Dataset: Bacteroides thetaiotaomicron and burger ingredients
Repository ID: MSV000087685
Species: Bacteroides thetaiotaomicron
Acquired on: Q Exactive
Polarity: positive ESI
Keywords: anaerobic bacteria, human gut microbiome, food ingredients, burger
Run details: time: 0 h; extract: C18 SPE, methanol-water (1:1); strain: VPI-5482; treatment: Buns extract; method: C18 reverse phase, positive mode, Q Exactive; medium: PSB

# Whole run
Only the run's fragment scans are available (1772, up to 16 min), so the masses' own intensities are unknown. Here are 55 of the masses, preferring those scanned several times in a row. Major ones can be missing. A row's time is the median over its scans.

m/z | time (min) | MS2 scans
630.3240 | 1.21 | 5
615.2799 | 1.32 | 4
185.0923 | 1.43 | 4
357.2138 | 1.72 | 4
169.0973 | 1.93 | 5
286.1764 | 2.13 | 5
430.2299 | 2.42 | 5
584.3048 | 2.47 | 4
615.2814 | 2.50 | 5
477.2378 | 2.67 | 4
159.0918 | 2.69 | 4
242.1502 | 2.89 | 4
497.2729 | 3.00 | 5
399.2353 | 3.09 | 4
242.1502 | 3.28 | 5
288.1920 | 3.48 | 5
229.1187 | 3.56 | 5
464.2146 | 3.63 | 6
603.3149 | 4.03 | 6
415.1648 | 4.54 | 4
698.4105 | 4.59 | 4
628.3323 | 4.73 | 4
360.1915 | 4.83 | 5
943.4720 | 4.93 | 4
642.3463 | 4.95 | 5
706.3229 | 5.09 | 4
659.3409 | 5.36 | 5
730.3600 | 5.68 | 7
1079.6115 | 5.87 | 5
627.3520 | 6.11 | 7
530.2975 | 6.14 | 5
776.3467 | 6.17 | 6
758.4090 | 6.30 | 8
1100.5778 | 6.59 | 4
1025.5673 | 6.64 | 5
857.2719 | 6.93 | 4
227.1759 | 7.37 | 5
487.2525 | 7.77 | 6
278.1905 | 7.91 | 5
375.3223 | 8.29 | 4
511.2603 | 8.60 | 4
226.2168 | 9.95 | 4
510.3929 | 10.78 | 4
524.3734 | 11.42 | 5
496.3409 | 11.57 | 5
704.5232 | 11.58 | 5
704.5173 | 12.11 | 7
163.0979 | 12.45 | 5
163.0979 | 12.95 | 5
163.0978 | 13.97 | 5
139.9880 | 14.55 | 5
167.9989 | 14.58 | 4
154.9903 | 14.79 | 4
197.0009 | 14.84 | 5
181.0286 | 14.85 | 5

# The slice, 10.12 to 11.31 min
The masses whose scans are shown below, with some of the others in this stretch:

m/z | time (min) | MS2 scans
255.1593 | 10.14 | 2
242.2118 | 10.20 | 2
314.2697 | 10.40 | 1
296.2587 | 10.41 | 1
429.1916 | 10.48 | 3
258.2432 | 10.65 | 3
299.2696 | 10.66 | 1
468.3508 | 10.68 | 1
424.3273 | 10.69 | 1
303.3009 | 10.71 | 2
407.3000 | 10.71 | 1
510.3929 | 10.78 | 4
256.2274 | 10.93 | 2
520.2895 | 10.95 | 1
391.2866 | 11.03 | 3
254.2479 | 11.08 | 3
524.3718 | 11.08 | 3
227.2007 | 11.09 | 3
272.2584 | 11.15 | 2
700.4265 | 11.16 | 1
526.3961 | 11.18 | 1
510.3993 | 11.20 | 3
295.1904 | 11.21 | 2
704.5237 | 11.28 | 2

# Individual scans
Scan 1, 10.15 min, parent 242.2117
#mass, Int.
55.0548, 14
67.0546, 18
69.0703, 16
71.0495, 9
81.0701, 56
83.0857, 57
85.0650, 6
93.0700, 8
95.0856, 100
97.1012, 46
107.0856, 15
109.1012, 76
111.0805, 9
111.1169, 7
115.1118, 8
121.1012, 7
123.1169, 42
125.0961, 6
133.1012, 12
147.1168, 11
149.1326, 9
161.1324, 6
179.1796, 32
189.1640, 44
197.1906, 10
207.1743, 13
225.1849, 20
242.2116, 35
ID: Ion formula C14H28NO2+; adduct and structure open. Estimated probability 0.99.
Peak assignments: 55.0548 = C4H7+; 67.0546 = C5H7+; 69.0703 = C5H9+; 71.0495 = C4H7O+; 81.0701 = C6H9+; 83.0857 = C6H11+; 85.0650 = C5H9O+; 93.0700 = C7H9+; 95.0856 = C7H11+; 97.1012 = C7H13+; 107.0856 = C8H11+; 109.1012 = C8H13+; 111.0805 = C7H11O+; 111.1169 = C8H15+; 115.1118 = C7H15O+; 121.1012 = C9H13+; 123.1169 = C9H15+; 125.0961 = C8H13O+; 133.1012 = C10H13+; 147.1168 = C11H15+; 149.1326 = C11H17+; 161.1324 = C12H17+; 179.1796 = C13H23+; 189.1640 = C14H21+; 197.1906 = C13H25O+; 207.1743 = C14H23O+; 225.1849 = C14H25O2+; 242.2116 = C14H28NO2+ (precursor)

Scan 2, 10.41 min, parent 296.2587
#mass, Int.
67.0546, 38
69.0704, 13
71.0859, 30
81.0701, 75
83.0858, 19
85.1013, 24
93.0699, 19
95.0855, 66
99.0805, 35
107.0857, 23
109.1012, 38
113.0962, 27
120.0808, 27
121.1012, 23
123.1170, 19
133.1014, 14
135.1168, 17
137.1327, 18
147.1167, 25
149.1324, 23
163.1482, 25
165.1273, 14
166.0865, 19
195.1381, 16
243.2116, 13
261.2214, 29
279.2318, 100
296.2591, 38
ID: Ion formula C18H34NO2+; adduct and structure open. Estimated probability 1.00.
Peak assignments: 67.0546 = C5H7+; 69.0704 = C5H9+; 71.0859 = C5H11+; 81.0701 = C6H9+; 83.0858 = C6H11+; 85.1013 = C6H13+; 93.0699 = C7H9+; 95.0855 = C7H11+; 99.0805 = C6H11O+; 107.0857 = C8H11+; 109.1012 = C8H13+; 113.0962 = C7H13O+; 121.1012 = C9H13+; 123.1170 = C9H15+; 133.1014 = C10H13+; 135.1168 = C10H15+; 137.1327 = C10H17+; 147.1167 = C11H15+; 149.1324 = C11H17+; 163.1482 = C12H19+; 165.1273 = C11H17O+; 195.1381 = C12H19O2+; 243.2116 = C18H27+; 261.2214 = C18H29O+; 279.2318 = C18H31O2+; 296.2591 = C18H34NO2+ (precursor)

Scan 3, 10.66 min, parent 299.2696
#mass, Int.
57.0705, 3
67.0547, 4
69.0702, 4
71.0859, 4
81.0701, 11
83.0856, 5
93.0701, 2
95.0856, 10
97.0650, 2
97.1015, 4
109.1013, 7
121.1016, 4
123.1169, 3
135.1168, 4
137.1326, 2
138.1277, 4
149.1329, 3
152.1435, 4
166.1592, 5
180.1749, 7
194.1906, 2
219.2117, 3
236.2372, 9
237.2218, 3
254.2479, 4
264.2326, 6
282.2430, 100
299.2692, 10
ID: Ion formula C17H35N2O2+; adduct and structure open. Estimated probability 0.99.
Peak assignments: 81.0701 = C6H9+; 83.0856 = C6H11+; 95.0856 = C7H11+; 97.1015 = C7H13+; 109.1013 = C8H13+; 121.1016 = C9H13+; 135.1168 = C10H15+; 138.1277 = C9H16N+; 152.1435 = C10H18N+; 166.1592 = C11H20N+; 180.1749 = C12H22N+; 236.2372 = C16H30N+; 264.2326 = C17H30NO+; 282.2430 = C17H32NO2+; 299.2692 = C17H35N2O2+ (precursor)

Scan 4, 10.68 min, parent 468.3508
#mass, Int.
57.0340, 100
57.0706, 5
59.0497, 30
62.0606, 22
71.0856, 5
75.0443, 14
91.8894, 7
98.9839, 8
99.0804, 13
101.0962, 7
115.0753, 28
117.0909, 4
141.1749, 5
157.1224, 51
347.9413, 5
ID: Ion formula C23H50NO8+; adduct and structure open. Estimated probability 0.92.
Peak assignments: 57.0340 = C3H5O+; 57.0706 = C4H9+; 59.0497 = C3H7O+; 71.0856 = C5H11+; 75.0443 = C3H7O2+; 99.0804 = C6H11O+; 101.0962 = C6H13O+; 115.0753 = C6H11O2+; 117.0909 = C6H13O2+; 157.1224 = C9H17O2+

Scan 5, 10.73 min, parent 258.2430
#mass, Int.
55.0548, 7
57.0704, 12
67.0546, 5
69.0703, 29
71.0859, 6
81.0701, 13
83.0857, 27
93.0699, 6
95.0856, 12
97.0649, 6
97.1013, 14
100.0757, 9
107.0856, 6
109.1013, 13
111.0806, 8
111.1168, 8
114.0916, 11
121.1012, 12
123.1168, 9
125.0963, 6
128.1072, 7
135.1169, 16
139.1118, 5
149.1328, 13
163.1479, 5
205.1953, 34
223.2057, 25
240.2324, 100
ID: Ion formula C15H32NO2+; adduct and structure open. Estimated probability 1.00.
Peak assignments: 55.0548 = C4H7+; 57.0704 = C4H9+; 67.0546 = C5H7+; 69.0703 = C5H9+; 71.0859 = C5H11+; 81.0701 = C6H9+; 83.0857 = C6H11+; 93.0699 = C7H9+; 95.0856 = C7H11+; 97.0649 = C6H9O+; 97.1013 = C7H13+; 100.0757 = C5H10NO+; 107.0856 = C8H11+; 109.1013 = C8H13+; 111.0806 = C7H11O+; 111.1168 = C8H15+; 114.0916 = C6H12NO+; 121.1012 = C9H13+; 123.1168 = C9H15+; 125.0963 = C8H13O+; 128.1072 = C7H14NO+; 135.1169 = C10H15+; 139.1118 = C9H15O+; 163.1479 = C12H19+; 205.1953 = C15H25+; 223.2057 = C15H27O+; 240.2324 = C15H30NO+

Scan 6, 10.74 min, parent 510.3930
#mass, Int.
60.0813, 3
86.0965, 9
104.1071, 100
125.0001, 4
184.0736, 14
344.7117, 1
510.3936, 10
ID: Lipid LPC O-18:0 (C26H56NO6P, [M+H]+), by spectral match.
Peak assignments: 60.0813 = C3H10N+; 86.0965 = C5H12N+; 104.1071 = C5H14NO+; 125.0001 = C2H6O4P+; 184.0736 = C5H15NO4P+; 510.3936 = C26H57NO6P+ (precursor)

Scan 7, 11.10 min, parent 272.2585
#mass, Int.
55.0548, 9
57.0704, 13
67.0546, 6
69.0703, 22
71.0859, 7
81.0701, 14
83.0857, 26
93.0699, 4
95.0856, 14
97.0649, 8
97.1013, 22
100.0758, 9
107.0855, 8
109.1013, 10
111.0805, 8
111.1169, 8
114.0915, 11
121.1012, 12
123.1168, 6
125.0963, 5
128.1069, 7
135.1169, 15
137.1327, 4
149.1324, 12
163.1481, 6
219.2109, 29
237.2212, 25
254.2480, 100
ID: Ion formula C16H34NO2+; adduct and structure open. Estimated probability 1.00.
Peak assignments: 55.0548 = C4H7+; 57.0704 = C4H9+; 67.0546 = C5H7+; 69.0703 = C5H9+; 71.0859 = C5H11+; 81.0701 = C6H9+; 83.0857 = C6H11+; 93.0699 = C7H9+; 95.0856 = C7H11+; 97.0649 = C6H9O+; 97.1013 = C7H13+; 100.0758 = C5H10NO+; 107.0855 = C8H11+; 109.1013 = C8H13+; 111.0805 = C7H11O+; 111.1169 = C8H15+; 114.0915 = C6H12NO+; 121.1012 = C9H13+; 123.1168 = C9H15+; 125.0963 = C8H13O+; 128.1069 = C7H14NO+; 135.1169 = C10H15+; 137.1327 = C10H17+; 149.1324 = C11H17+; 219.2109 = C16H27+; 237.2212 = C16H29O+; 254.2480 = C16H32NO+

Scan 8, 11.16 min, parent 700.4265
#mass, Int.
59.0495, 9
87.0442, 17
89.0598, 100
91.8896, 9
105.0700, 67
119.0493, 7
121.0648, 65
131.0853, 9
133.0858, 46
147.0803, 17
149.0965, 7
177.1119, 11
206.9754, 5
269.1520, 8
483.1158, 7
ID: Ion C36H62NO12+, likely [M+NH4]+ of C36H58O12; structure open. Estimated probability 0.94.
Peak assignments: 59.0495 = C3H7O+; 87.0442 = C4H7O2+; 89.0598 = C4H9O2+; 105.0700 = C8H9+; 119.0493 = C8H7O+; 121.0648 = C8H9O+; 131.0853 = C10H11+; 133.0858 = C6H13O3+; 147.0803 = C10H11O+; 149.0965 = C10H13O+; 177.1119 = C8H17O4+

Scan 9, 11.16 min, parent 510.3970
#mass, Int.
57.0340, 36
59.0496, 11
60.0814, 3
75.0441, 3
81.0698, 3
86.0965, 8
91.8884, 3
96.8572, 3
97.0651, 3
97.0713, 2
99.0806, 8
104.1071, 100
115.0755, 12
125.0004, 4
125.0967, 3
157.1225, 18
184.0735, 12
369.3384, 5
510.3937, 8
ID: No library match. Tentative formulas, best first: C30H56NO3S+, score 0.08. Fragments with one fitting formula: 157.1225 C9H17O2+, 115.0755 C6H11O2+, 104.1071 C5H14NO+, 99.0806 C6H11O+, 86.0965 C5H12N+, 59.0496 C3H7O+, 57.0340 C3H5O+. Commonly read as 104.1071 (choline), though other structures fit.

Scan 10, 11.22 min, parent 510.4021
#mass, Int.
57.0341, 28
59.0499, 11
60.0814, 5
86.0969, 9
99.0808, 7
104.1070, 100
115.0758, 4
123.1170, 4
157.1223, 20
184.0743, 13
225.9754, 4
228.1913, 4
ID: Tentative composition C26H56NO8+. Estimated probability 0.72. Likely class: Organooxygen compounds. This scan alone may not settle the call.
Peak assignments: 57.0341 = C3H5O+; 59.0499 = C3H7O+; 99.0808 = C6H11O+; 115.0758 = C6H11O2+; 123.1170 = C9H15+; 157.1223 = C9H17O2+

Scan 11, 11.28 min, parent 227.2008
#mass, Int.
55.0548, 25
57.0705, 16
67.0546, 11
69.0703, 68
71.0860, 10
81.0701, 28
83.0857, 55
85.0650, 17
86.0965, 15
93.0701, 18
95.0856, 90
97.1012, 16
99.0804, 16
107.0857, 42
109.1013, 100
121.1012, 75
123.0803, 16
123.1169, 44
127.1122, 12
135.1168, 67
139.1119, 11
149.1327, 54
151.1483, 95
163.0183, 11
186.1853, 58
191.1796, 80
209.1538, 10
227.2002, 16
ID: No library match. No confident formula. Neutral losses: 2 H2O to 191.1796. Fragments with one fitting formula: 151.1483 C11H19+, 139.1119 C9H15O+, 127.1122 C8H15O+, 123.1169 C9H15+, 109.1013 C8H13+, 99.0804 C6H11O+, 97.1012 C7H13+, 95.0856 C7H11+, 85.0650 C5H9O+, 83.0857 C6H11+, 81.0701 C6H9+, 71.0860 C5H11+, 69.0703 C5H9+, 67.0546 C5H7+, 57.0705 C4H9+, 55.0548 C4H7+.

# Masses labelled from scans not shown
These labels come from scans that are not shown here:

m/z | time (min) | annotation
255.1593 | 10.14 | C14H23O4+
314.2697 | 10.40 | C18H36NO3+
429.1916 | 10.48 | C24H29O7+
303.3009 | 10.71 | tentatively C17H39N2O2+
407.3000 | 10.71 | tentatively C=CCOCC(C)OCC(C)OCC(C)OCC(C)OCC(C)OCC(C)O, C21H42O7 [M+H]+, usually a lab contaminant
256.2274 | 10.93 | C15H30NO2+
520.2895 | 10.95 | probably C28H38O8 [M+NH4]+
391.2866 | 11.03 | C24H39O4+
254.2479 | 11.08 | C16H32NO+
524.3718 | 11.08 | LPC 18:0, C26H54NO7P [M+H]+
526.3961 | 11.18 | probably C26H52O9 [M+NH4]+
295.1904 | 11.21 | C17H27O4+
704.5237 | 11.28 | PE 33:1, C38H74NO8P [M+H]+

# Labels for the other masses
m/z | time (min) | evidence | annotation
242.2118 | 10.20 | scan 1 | C14H28NO2+
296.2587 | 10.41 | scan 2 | C18H34NO2+
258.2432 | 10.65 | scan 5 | C15H32NO2+
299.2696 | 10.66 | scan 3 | C17H35N2O2+
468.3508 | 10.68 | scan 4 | C23H50NO8+
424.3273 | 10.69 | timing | probably [M+NH4]+ of the molecule that gives 407.3000 (tentatively C=CCOCC(C)OCC(C)OCC(C)OCC(C)OCC(C)OCC(C)O), usually a lab contaminant
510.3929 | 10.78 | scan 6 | putatively LPC O-18:0, C26H56NO6P [M+H]+
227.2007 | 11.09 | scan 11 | unassigned
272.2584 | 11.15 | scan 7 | C16H34NO2+
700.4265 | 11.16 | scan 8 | probably C36H58O12 [M+NH4]+
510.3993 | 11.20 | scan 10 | tentatively C26H56NO8+

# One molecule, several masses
- At 10.71 min, 2 masses probably come from one molecule, tentatively C=CCOCC(C)OCC(C)OCC(C)OCC(C)OCC(C)OCC(C)O (C21H42O7), usually a lab contaminant: 407.3000 [M+H]+ and 424.3273 [M+NH4]+.